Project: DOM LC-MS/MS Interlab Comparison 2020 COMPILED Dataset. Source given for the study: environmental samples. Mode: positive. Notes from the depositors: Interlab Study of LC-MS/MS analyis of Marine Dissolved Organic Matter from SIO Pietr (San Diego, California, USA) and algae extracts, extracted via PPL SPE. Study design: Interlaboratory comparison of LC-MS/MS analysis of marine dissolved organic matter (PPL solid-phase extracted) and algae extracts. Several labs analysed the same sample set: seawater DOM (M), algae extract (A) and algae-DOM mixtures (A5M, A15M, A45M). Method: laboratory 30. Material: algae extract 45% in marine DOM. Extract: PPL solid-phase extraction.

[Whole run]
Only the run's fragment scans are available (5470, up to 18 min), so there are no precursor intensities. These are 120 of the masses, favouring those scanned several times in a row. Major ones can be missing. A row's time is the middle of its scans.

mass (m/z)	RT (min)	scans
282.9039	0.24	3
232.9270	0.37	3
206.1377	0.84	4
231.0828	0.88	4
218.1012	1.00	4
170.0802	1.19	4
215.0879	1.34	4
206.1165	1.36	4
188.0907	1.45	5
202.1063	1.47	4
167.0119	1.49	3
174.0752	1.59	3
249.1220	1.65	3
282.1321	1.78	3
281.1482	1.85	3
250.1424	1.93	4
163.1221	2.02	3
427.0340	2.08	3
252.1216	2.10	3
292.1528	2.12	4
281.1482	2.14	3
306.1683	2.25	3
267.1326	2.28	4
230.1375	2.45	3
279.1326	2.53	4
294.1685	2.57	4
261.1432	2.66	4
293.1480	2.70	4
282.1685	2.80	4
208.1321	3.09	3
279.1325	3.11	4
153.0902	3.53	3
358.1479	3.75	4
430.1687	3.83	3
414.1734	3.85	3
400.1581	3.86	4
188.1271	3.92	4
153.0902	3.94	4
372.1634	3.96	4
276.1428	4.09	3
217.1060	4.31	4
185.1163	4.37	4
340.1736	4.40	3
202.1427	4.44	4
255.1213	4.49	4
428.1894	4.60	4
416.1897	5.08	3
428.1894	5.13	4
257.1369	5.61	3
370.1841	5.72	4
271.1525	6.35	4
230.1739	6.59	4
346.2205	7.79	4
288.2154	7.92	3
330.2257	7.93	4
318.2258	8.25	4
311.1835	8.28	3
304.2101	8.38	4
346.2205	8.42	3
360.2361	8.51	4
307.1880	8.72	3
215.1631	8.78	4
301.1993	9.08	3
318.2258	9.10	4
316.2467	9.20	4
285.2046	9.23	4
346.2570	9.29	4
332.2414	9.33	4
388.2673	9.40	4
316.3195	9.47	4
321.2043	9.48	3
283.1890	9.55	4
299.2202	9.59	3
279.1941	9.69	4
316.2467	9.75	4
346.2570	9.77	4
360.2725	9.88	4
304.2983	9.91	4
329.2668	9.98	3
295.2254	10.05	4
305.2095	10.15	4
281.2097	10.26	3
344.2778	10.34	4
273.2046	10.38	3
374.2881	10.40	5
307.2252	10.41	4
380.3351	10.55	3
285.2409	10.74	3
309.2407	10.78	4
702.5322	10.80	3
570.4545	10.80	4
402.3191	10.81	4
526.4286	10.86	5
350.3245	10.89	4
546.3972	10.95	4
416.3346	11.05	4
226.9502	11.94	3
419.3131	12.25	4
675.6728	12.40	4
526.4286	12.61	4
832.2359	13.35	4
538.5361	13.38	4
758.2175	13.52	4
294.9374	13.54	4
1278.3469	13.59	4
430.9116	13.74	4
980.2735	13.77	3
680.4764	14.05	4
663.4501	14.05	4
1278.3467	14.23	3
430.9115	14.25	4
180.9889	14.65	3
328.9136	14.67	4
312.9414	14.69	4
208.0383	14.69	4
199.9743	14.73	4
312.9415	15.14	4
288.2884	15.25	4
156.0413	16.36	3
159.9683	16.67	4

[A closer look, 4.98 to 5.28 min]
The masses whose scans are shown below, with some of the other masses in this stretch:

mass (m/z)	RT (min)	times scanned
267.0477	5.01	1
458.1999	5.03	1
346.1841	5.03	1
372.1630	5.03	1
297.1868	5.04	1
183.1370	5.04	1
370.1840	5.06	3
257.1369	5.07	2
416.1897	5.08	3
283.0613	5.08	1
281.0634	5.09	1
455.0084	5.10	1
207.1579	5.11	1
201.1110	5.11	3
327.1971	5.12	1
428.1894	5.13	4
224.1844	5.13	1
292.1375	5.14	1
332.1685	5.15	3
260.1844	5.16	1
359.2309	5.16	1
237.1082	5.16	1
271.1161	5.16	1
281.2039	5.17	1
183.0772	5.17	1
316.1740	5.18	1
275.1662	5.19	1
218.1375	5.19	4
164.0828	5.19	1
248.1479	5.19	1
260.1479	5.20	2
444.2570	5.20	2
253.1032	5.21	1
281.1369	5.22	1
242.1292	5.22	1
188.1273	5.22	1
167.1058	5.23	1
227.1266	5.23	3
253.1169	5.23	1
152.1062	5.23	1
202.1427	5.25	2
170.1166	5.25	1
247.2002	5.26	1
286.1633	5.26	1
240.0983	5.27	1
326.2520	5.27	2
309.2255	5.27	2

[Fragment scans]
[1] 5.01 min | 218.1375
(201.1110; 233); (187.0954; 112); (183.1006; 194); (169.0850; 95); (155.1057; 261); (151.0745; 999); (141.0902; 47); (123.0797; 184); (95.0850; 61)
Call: Composition C10H20NO4+; not identified further.
Assigned peaks: 95.0850 = C7H11+ | 123.0797 = C8H11O+ | 141.0902 = C8H13O2+ (C2H7NO2 lost) | 151.0745 = C9H11O2+ | 155.1057 = C9H15O2+ (CH5NO2 lost) | 169.0850 = C9H13O3+ | 183.1006 = C10H15O3+ (H2O + NH3 lost) | 187.0954 = C9H15O4+ (CH5N lost) | 201.1110 = C10H17O4+ (NH3 lost)

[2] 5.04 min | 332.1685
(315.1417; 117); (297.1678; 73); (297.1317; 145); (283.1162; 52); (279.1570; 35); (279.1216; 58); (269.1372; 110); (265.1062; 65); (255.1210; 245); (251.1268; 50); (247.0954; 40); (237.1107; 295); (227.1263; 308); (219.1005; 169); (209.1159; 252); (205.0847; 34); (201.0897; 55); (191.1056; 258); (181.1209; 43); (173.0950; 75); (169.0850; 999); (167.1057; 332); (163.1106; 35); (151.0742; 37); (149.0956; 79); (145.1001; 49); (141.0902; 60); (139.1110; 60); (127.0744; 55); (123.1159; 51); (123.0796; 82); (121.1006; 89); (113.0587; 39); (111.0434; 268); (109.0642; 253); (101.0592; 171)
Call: Ion C15H26NO7+, likely [M+NH4]+ of C15H22O7; structure open.
Assigned peaks: 101.0592 = C5H9O2+ | 109.0642 = C7H9O+ | 111.0434 = C6H7O2+ | 121.1006 = C9H13+ | 123.0796 = C8H11O+ | 123.1159 = C9H15+ | 127.0744 = C7H11O2+ | 139.1110 = C9H15O+ | 141.0902 = C8H13O2+ | 145.1001 = C11H13+ | 149.0956 = C10H13O+ | 167.1057 = C10H15O2+ | 169.0850 = C9H13O3+ | 173.0950 = C12H13O+ | 181.1209 = C11H17O2+ | 191.1056 = C12H15O2+ | 201.0897 = C13H13O2+ | 209.1159 = C12H17O3+ | 219.1005 = C13H15O3+ | 227.1263 = C12H19O4+ | 237.1107 = C13H17O4+ | 247.0954 = C14H15O4+ | 251.1268 = C14H19O4+ | 255.1210 = C13H19O5+ (C2H7NO2 lost) | 265.1062 = C14H17O5+ | 269.1372 = C14H21O5+ (CH5NO2 lost) | 279.1216 = C15H19O5+ (2 H2O + NH3 lost) | 283.1162 = C14H19O6+ | 297.1317 = C15H21O6+ (H2O + NH3 lost) | 315.1417 = C15H23O7+ (NH3 lost)

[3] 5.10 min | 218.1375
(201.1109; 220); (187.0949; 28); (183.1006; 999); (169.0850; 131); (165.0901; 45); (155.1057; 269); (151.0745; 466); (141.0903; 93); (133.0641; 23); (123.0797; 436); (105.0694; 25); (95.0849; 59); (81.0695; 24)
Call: Ion C10H20NO4+, likely [M+NH4]+ of C10H16O4; structure open.
Ranked candidates for C10H16O4 [M+NH4]+: methyl 5-(5-oxooxolan-2-yl)pentanoate, COC(=O)CCCCC1CCC(=O)O1: 0.08 | methyl 4-[(3R,5R)-5-methyl-2-oxooxolan-3-yl]butanoate, COC(=O)CCCC1CC(C)OC1=O: 0.07 | methyl 3-(2,2-dimethyl-5-oxooxolan-3-yl)propanoate, COC(=O)CCC1CC(=O)OC1(C)C: 0.06 | other: 0.79
Assigned peaks: 95.0849 = C7H11+ | 123.0797 = C8H11O+ | 141.0903 = C8H13O2+ (C2H7NO2 lost) | 151.0745 = C9H11O2+ | 155.1057 = C9H15O2+ (CH5NO2 lost) | 165.0901 = C10H13O2+ (2 H2O + NH3 lost) | 169.0850 = C9H13O3+ | 183.1006 = C10H15O3+ (H2O + NH3 lost) | 201.1109 = C10H17O4+ (NH3 lost)

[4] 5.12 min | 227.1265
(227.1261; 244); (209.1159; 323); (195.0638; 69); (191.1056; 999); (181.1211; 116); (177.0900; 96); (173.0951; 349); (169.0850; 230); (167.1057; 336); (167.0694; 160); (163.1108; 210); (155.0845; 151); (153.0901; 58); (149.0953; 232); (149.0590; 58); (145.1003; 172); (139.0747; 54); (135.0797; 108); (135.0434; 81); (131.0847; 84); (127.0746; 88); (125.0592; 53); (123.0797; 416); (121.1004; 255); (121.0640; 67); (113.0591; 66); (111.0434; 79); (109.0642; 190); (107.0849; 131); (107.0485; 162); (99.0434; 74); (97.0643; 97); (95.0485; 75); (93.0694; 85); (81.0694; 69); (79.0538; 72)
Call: Composition C12H19O4+; not identified further.
Assigned peaks: 79.0538 = C6H7+ | 81.0694 = C6H9+ | 93.0694 = C7H9+ | 95.0485 = C6H7O+ | 97.0643 = C6H9O+ | 99.0434 = C5H7O2+ | 107.0485 = C7H7O+ | 107.0849 = C8H11+ | 109.0642 = C7H9O+ | 111.0434 = C6H7O2+ | 113.0591 = C6H9O2+ | 121.0640 = C8H9O+ | 121.1004 = C9H13+ | 123.0797 = C8H11O+ | 125.0592 = C7H9O2+ | 127.0746 = C7H11O2+ | 131.0847 = C10H11+ | 135.0797 = C9H11O+ (C3H8O3 lost) | 139.0747 = C8H11O2+ (C4H8O2 lost) | 145.1003 = C11H13+ | 149.0590 = C9H9O2+ | 149.0953 = C10H13O+ (C2H6O3 lost) | 153.0901 = C9H13O2+ (C3H6O2 lost) | 155.0845 = C12H11+ | 163.1108 = C11H15O+ (CH2O2 + H2O lost) | 167.0694 = C9H11O3+ (C3H8O lost) | 167.1057 = C10H15O2+ (C2H4O2 lost) | 169.0850 = C9H13O3+ (C3H6O lost) | 173.0951 = C12H13O+ (3 H2O lost) | 177.0900 = C11H13O2+ | 181.1211 = C11H17O2+ (CH2O2 lost) | 191.1056 = C12H15O2+ (2 H2O lost) | 209.1159 = C12H17O3+ (H2O lost) | 227.1261 = precursor

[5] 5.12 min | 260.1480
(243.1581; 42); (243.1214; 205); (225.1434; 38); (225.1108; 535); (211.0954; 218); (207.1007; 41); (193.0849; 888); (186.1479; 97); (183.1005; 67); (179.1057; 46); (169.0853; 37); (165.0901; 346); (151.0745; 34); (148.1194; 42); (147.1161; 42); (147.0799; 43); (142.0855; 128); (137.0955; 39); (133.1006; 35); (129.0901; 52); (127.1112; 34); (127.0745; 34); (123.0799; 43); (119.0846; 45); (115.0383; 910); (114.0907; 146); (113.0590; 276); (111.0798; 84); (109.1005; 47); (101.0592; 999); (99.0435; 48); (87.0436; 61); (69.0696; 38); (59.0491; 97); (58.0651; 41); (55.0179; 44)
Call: Composition C12H22NO5+; not identified further.
Assigned peaks: 55.0179 = C3H3O+ | 59.0491 = C3H7O+ | 87.0436 = C4H7O2+ | 99.0435 = C5H7O2+ | 101.0592 = C5H9O2+ | 109.1005 = C8H13+ | 111.0798 = C7H11O+ | 113.0590 = C6H9O2+ | 115.0383 = C5H7O3+ | 119.0846 = C9H11+ | 123.0799 = C8H11O+ | 129.0901 = C7H13O2+ | 147.0799 = C10H11O+ | 147.1161 = C11H15+ | 165.0901 = C10H13O2+ | 179.1057 = C11H15O2+ | 183.1005 = C10H15O3+ (C2H7NO2 lost) | 186.1479 = C10H20NO2+ (C2H2O3 lost) | 193.0849 = C11H13O3+ | 207.1007 = C12H15O3+ (2 H2O + NH3 lost) | 211.0954 = C11H15O4+ | 225.1108 = C12H17O4+ (H2O + NH3 lost) | 243.1214 = C12H19O5+ (NH3 lost)

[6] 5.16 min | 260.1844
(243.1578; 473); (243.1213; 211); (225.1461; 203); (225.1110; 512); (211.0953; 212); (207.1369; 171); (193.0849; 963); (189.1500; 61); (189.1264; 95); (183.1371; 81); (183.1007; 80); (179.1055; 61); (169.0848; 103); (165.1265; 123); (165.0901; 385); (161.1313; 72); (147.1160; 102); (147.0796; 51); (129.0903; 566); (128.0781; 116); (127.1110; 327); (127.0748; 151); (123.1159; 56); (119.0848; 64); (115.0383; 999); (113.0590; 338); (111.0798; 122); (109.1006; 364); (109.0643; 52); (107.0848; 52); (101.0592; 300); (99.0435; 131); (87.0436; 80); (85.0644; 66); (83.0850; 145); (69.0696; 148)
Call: Ion C13H26NO4+, likely [M+NH4]+ of C13H22O4; structure open.
Assigned peaks: 69.0696 = C5H9+ | 83.0850 = C6H11+ | 85.0644 = C5H9O+ | 87.0436 = C4H7O2+ | 99.0435 = C5H7O2+ | 101.0592 = C5H9O2+ | 107.0848 = C8H11+ | 109.0643 = C7H9O+ | 109.1006 = C8H13+ | 111.0798 = C7H11O+ | 113.0590 = C6H9O2+ | 115.0383 = C5H7O3+ | 119.0848 = C9H11+ | 123.1159 = C9H15+ | 127.0748 = C7H11O2+ | 127.1110 = C8H15O+ | 129.0903 = C7H13O2+ | 147.0796 = C10H11O+ | 147.1160 = C11H15+ | 161.1313 = C12H17+ | 165.0901 = C10H13O2+ | 165.1265 = C11H17O+ | 179.1055 = C11H15O2+ | 183.1007 = C10H15O3+ | 183.1371 = C11H19O2+ (C2H7NO2 lost) | 189.1264 = C13H17O+ | 207.1369 = C13H19O2+ (2 H2O + NH3 lost) | 243.1578 = C13H23O4+ (NH3 lost)

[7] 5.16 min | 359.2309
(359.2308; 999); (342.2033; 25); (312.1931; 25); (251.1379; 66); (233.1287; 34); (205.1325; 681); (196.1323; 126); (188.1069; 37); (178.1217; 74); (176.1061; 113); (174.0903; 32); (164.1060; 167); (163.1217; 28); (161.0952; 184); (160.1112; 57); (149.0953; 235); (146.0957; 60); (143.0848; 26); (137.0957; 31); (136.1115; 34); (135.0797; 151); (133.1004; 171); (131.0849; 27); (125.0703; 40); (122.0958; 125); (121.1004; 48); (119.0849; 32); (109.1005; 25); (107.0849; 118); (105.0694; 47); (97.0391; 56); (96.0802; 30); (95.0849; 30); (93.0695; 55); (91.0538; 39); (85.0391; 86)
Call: Composition C21H31N2O3+; not identified further.
Assigned peaks: 85.0391 = C3H5N2O+ | 91.0538 = C7H7+ | 93.0695 = C7H9+ | 95.0849 = C7H11+ | 96.0802 = C6H10N+ | 97.0391 = C4H5N2O+ | 105.0694 = C8H9+ | 107.0849 = C8H11+ | 119.0849 = C9H11+ | 121.1004 = C9H13+ | 122.0958 = C8H12N+ | 125.0703 = C6H9N2O+ | 131.0849 = C10H11+ | 133.1004 = C10H13+ | 135.0797 = C9H11O+ | 136.1115 = C9H14N+ | 137.0957 = C9H13O+ | 146.0957 = C10H12N+ | 149.0953 = C10H13O+ | 160.1112 = C11H14N+ | 161.0952 = C11H13O+ | 163.1217 = C10H15N2+ | 164.1060 = C10H14NO+ | 174.0903 = C11H12NO+ | 176.1061 = C11H14NO+ | 178.1217 = C11H16NO+ | 188.1069 = C12H14NO+ | 196.1323 = C11H18NO2+ | 205.1325 = C12H17N2O+ | 251.1379 = C13H19N2O3+ | 359.2308 = precursor

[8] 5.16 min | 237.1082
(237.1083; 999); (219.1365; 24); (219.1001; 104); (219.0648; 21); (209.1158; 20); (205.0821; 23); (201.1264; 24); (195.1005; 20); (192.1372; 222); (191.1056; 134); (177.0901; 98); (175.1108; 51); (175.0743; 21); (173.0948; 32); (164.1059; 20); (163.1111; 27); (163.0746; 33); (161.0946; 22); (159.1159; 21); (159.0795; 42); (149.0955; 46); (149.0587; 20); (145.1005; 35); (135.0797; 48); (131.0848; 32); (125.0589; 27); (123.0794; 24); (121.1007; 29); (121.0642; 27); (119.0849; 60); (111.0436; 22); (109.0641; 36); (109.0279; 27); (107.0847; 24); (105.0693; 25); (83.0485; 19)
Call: Ion C11H18NaO4+, likely [M+Na]+ of C11H18O4; structure open. This ion alone may not settle the call.
Assigned peaks: 83.0485 = C5H7O+ | 105.0693 = C8H9+ | 107.0847 = C8H11+ | 109.0279 = C6H5O2+ | 109.0641 = C7H9O+ | 111.0436 = C6H7O2+ | 119.0849 = C9H11+ | 121.0642 = C8H9O+ | 121.1007 = C9H13+ | 123.0794 = C8H11O+ | 125.0589 = C7H9O2+ | 131.0848 = C10H11+ | 135.0797 = C9H11O+ | 145.1005 = C11H13+ | 149.0587 = C9H9O2+ | 149.0955 = C10H13O+ | 159.0795 = C11H11O+ | 161.0946 = C11H13O+ | 163.0746 = C10H11O2+ | 163.1111 = C11H15O+ | 177.0901 = C11H13O2+ | 195.1005 = C11H15O3+ | 205.0821 = C10H14NaO3+ (CH4O lost) | 237.1083 = precursor

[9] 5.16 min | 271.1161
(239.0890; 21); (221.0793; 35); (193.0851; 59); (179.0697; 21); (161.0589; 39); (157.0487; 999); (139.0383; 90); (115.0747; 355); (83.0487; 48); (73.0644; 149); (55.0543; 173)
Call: Ion C13H19O6+, likely [M+H]+ of C13H18O6; structure open.
Assigned peaks: 55.0543 = C4H7+ | 73.0644 = C4H9O+ | 83.0487 = C5H7O+ | 115.0747 = C6H11O2+ | 139.0383 = C7H7O3+ | 157.0487 = C7H9O4+ | 193.0851 = C11H13O3+ (C2H6O3 lost)

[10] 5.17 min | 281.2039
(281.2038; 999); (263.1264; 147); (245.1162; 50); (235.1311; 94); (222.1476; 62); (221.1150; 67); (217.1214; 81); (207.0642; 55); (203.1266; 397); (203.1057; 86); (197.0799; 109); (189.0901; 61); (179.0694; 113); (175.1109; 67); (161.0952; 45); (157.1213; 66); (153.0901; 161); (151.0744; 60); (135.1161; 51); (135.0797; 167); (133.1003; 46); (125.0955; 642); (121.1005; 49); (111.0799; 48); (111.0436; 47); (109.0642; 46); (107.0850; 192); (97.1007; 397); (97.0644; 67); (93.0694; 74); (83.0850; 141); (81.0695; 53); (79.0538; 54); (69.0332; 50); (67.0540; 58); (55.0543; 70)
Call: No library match. Formula: undetermined. Small ions: 135.1161 C10H15+, 133.1003 C10H13+, 121.1005 C9H13+, 107.0850 C8H11+, 97.1007 C7H13+, 93.0694 C7H9+, 83.0850 C6H11+, 81.0695 C6H9+, 79.0538 C6H7+, 69.0332 C4H5O+, 67.0540 C5H7+, 55.0543 C4H7+.

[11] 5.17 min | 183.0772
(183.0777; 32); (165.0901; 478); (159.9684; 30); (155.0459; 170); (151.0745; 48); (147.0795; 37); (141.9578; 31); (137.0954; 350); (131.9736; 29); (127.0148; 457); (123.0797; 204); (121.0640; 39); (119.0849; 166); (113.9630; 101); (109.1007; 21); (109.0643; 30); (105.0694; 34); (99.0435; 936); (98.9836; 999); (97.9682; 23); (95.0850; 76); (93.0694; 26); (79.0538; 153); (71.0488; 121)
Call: [M+H]+ of C6H15O4P; a weak lead is Triethyl phosphate, CCOP(=O)(OCC)OCC or something close to it.

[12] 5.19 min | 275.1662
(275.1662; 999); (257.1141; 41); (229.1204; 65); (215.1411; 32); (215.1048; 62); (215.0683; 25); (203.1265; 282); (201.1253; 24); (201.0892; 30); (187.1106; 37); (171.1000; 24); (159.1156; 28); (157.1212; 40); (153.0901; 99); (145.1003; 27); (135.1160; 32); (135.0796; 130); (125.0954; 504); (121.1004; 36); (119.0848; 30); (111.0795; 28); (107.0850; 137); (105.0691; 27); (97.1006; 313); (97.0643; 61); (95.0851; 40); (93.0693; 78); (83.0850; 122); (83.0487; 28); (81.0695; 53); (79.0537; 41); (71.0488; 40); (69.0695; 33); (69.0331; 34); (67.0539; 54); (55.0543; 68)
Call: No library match. Formula: undetermined. Small ions: 157.1212 C9H17O2+, 125.0954 C8H13O+, 111.0795 C7H11O+, 97.1006 C7H13+, 97.0643 C6H9O+, 95.0851 C7H11+, 83.0850 C6H11+, 83.0487 C5H7O+, 81.0695 C6H9+, 71.0488 C4H7O+, 69.0695 C5H9+, 69.0331 C4H5O+, 67.0539 C5H7+, 55.0543 C4H7+.

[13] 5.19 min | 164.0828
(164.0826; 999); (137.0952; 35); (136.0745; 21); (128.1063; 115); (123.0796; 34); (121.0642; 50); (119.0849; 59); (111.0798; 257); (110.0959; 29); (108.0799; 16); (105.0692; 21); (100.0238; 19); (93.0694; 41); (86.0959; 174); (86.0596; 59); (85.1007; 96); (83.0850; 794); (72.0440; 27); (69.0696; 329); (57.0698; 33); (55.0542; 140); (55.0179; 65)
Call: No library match. Formula: undetermined. Precursor loses HCl to 128.1063. Small ions: 128.1063 C7H14NO+, 121.0642 C8H9O+, 119.0849 C9H11+, 111.0798 C7H11O+, 93.0694 C7H9+, 86.0959 C5H12N+, 86.0596 C4H8NO+, 85.1007 C6H13+, 83.0850 C6H11+, 69.0696 C5H9+, 55.0542 C4H7+, 55.0179 C3H3O+. Commonly read as 86.0959 (leucine or isoleucine immonium), though other structures fit.

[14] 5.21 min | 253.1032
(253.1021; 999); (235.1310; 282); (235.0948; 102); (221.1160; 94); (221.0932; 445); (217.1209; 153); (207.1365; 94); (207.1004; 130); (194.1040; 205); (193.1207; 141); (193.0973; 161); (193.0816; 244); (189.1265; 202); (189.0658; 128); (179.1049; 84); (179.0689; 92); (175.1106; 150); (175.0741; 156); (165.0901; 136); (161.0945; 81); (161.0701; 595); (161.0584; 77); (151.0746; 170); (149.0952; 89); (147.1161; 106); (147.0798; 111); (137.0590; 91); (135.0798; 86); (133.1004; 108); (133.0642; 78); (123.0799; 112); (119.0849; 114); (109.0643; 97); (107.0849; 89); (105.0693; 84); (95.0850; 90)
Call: Best ion formula, uncertain: C11H18NaO5+. A better scan would help confirm this.

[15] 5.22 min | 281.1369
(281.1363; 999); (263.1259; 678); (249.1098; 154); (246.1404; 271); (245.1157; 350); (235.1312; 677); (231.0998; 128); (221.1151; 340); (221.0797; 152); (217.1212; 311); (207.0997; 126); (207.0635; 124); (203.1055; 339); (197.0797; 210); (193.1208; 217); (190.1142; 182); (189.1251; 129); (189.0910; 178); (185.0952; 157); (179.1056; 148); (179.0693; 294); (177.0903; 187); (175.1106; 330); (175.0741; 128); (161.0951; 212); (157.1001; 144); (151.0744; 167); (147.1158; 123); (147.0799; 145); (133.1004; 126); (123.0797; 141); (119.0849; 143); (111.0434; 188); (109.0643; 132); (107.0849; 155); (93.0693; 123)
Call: Composition C15H21O5+; not identified further.
Assigned peaks: 93.0693 = C7H9+ | 107.0849 = C8H11+ | 109.0643 = C7H9O+ | 111.0434 = C6H7O2+ | 119.0849 = C9H11+ | 123.0797 = C8H11O+ | 133.1004 = C10H13+ | 147.0799 = C10H11O+ | 147.1158 = C11H15+ | 151.0744 = C9H11O2+ | 157.1001 = C12H13+ | 161.0951 = C11H13O+ | 175.0741 = C11H11O2+ | 175.1106 = C12H15O+ | 177.0903 = C11H13O2+ | 179.0693 = C10H11O3+ | 179.1056 = C11H15O2+ | 185.0952 = C13H13O+ | 189.0910 = C12H13O2+ (C3H8O3 lost) | 193.1208 = C12H17O2+ (C3H4O3 lost) | 197.0797 = C10H13O4+ (C5H8O lost) | 203.1055 = C13H15O2+ (C2H6O3 lost) | 207.0635 = C11H11O4+ (C4H10O lost) | 207.0997 = C12H15O3+ (C3H6O2 lost) | 217.1212 = C14H17O2+ (CH2O2 + H2O lost) | 221.0797 = C12H13O4+ (C3H8O lost) | 221.1151 = C13H17O3+ (C2H4O2 lost) | 231.0998 = C14H15O3+ | 235.1312 = C14H19O3+ (CH2O2 lost) | 245.1157 = C15H17O3+ (2 H2O lost) | 249.1098 = C14H17O4+ (CH4O lost) | 263.1259 = C15H19O4+ (H2O lost) | 281.1363 = precursor

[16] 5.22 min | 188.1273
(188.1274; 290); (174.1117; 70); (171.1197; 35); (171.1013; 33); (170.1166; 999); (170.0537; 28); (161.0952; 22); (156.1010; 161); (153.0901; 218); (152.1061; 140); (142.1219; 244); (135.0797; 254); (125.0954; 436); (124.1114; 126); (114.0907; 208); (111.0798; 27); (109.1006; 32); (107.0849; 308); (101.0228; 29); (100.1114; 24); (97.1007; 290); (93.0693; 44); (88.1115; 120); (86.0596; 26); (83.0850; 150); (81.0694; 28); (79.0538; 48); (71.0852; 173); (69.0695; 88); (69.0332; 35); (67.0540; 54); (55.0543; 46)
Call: Tentatively 9-amino-9-oxononanoic acid, NC(=O)CCCCCCCC(=O)O (C9H17NO3, [M+H]+). Likely class: Fatty Acyls.
Ranked candidates for C9H17NO3 [M+H]+: 9-amino-9-oxononanoic acid, NC(=O)CCCCCCCC(=O)O: 0.51 | 8-amino-7-oxononanoic acid, CC(N)C(=O)CCCCCC(=O)O: 0.07 | 8-amino-2-methyl-8-oxooctanoic acid, CC(CCCCCC(N)=O)C(=O)O: 0.05 | other: 0.37
Assigned peaks: 55.0543 = C4H7+ | 67.0540 = C5H7+ | 69.0695 = C5H9+ | 71.0852 = C5H11+ | 79.0538 = C6H7+ | 83.0850 = C6H11+ | 88.1115 = C5H14N+ | 93.0693 = C7H9+ | 97.1007 = C7H13+ (C2H5NO3 lost) | 107.0849 = C8H11+ | 114.0907 = C6H12NO+ (C3H6O2 lost) | 124.1114 = C8H14N+ (CH2O2 + H2O lost) | 125.0954 = C8H13O+ (CH5NO2 lost) | 135.0797 = C9H11O+ (2 H2O + NH3 lost) | 142.1219 = C8H16NO+ (CH2O2 lost) | 152.1061 = C9H14NO+ (2 H2O lost) | 153.0901 = C9H13O2+ (H2O + NH3 lost) | 156.1010 = C8H14NO2+ (CH4O lost) | 170.1166 = C9H16NO2+ (H2O lost) | 174.1117 = C8H16NO3+ (CH2 lost) | 188.1274 = precursor

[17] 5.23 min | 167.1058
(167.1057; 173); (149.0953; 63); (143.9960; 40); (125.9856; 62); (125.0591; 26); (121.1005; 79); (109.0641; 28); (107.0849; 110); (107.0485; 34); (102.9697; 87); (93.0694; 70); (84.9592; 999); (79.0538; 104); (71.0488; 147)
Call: Composition C10H15O2+; not identified further. Some main peaks are unassigned, so the spectrum may be mixed.

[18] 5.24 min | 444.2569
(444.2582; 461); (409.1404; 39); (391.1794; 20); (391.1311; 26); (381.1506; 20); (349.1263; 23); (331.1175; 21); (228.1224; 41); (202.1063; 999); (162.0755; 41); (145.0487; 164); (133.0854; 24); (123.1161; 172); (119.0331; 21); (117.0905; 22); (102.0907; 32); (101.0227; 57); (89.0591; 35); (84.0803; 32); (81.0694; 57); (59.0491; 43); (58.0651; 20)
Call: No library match. Ranked ion formulas (unconfirmed): C22H38NO8+ 0.67. Under C22H38NO8+: fragment formulas: 228.1224 C11H18NO4+, 202.1063 C9H16NO4+, 162.0755 C6H12NO4+, 145.0487 C6H9O4+, 123.1161 C9H15+, 101.0227 C4H5O3+, 81.0694 C6H9+, 59.0491 C3H7O+.

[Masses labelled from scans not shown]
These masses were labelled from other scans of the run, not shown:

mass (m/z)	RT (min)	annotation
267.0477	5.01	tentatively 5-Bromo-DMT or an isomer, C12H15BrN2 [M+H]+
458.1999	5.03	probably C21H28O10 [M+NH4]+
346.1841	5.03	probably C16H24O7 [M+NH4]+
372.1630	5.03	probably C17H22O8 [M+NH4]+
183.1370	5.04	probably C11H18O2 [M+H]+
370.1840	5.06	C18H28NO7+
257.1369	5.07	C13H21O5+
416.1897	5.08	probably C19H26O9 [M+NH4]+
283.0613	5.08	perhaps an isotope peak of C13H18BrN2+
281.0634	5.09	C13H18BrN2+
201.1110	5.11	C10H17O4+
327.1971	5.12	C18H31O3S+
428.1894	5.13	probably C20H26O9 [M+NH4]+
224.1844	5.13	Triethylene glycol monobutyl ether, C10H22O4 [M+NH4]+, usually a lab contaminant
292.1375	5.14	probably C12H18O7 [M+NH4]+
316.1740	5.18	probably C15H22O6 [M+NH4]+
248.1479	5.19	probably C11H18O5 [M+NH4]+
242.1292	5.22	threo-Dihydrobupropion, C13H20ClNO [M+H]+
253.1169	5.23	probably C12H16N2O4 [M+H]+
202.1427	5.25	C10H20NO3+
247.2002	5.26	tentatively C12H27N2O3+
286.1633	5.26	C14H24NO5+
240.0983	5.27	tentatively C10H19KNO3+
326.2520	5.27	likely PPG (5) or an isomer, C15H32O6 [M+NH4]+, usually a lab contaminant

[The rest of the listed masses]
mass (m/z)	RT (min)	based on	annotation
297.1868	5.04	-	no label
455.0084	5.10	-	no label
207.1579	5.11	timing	probably [M+H]+ of the molecule that gives 224.1844 (Triethylene glycol monobutyl ether), usually a lab contaminant
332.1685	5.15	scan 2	probably C15H22O7 [M+NH4]+
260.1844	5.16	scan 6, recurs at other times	probably C13H22O4 [M+NH4]+ (perhaps background, or a peak's tail)
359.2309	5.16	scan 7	C21H31N2O3+
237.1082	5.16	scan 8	probably C11H18O4 [M+Na]+
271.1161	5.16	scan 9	probably C13H18O6 [M+H]+
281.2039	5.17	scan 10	no label
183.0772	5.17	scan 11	tentatively Triethyl phosphate or an isomer, C6H15O4P [M+H]+, usually a lab contaminant
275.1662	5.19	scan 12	no label
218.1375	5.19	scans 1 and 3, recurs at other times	probably C10H16O4 [M+NH4]+ (perhaps background, or a peak's tail)
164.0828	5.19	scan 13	no label
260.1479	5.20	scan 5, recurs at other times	C12H22NO5+ (perhaps background, or a peak's tail)
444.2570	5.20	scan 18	no label
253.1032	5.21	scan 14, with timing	probably [M+Na]+ of the molecule that gives 248.1479 (C11H18O5)
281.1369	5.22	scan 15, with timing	probably [M+H-H2O]+ of the molecule that gives 316.1740 (C15H22O6)
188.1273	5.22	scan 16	tentatively 9-amino-9-oxononanoic acid, C9H17NO3 [M+H]+
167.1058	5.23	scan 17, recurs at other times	probably C10H15O2+ (the spectrum may be mixed) (perhaps background, or a peak's tail)
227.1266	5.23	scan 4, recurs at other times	C12H19O4+ (perhaps background, or a peak's tail)
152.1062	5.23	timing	probably [M+H-2H2O]+ of the molecule that gives 188.1273 (tentatively 9-amino-9-oxononanoic acid)
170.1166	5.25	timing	probably [M+H-H2O]+ of the molecule that gives 188.1273 (tentatively 9-amino-9-oxononanoic acid)
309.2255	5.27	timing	probably [M+H]+ of the molecule that gives 326.2520 (likely PPG (5) or an isomer), usually a lab contaminant

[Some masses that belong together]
- At 5.13 min, 2 masses probably come from one molecule, Triethylene glycol monobutyl ether (C10H22O4), usually a lab contaminant: 224.1844 [M+NH4]+ and 207.1579 [M+H]+.
- At 5.18 min, 2 masses probably come from one molecule, C15H22O6: 316.1740 [M+NH4]+ and 281.1369 [M+H-H2O]+.
- At 5.19 min, 2 masses probably come from one molecule, C11H18O5: 248.1479 [M+NH4]+ and 253.1032 [M+Na]+.
- At 5.22 min, 3 masses probably come from one molecule, tentatively 9-amino-9-oxononanoic acid (C9H17NO3): 188.1273 [M+H]+, 170.1166 [M+H-H2O]+ and 152.1062 [M+H-2H2O]+.
- At 5.27 min, 2 masses probably come from one molecule, likely PPG (5) or an isomer (C15H32O6), usually a lab contaminant: 326.2520 [M+NH4]+ and 309.2255 [M+H]+.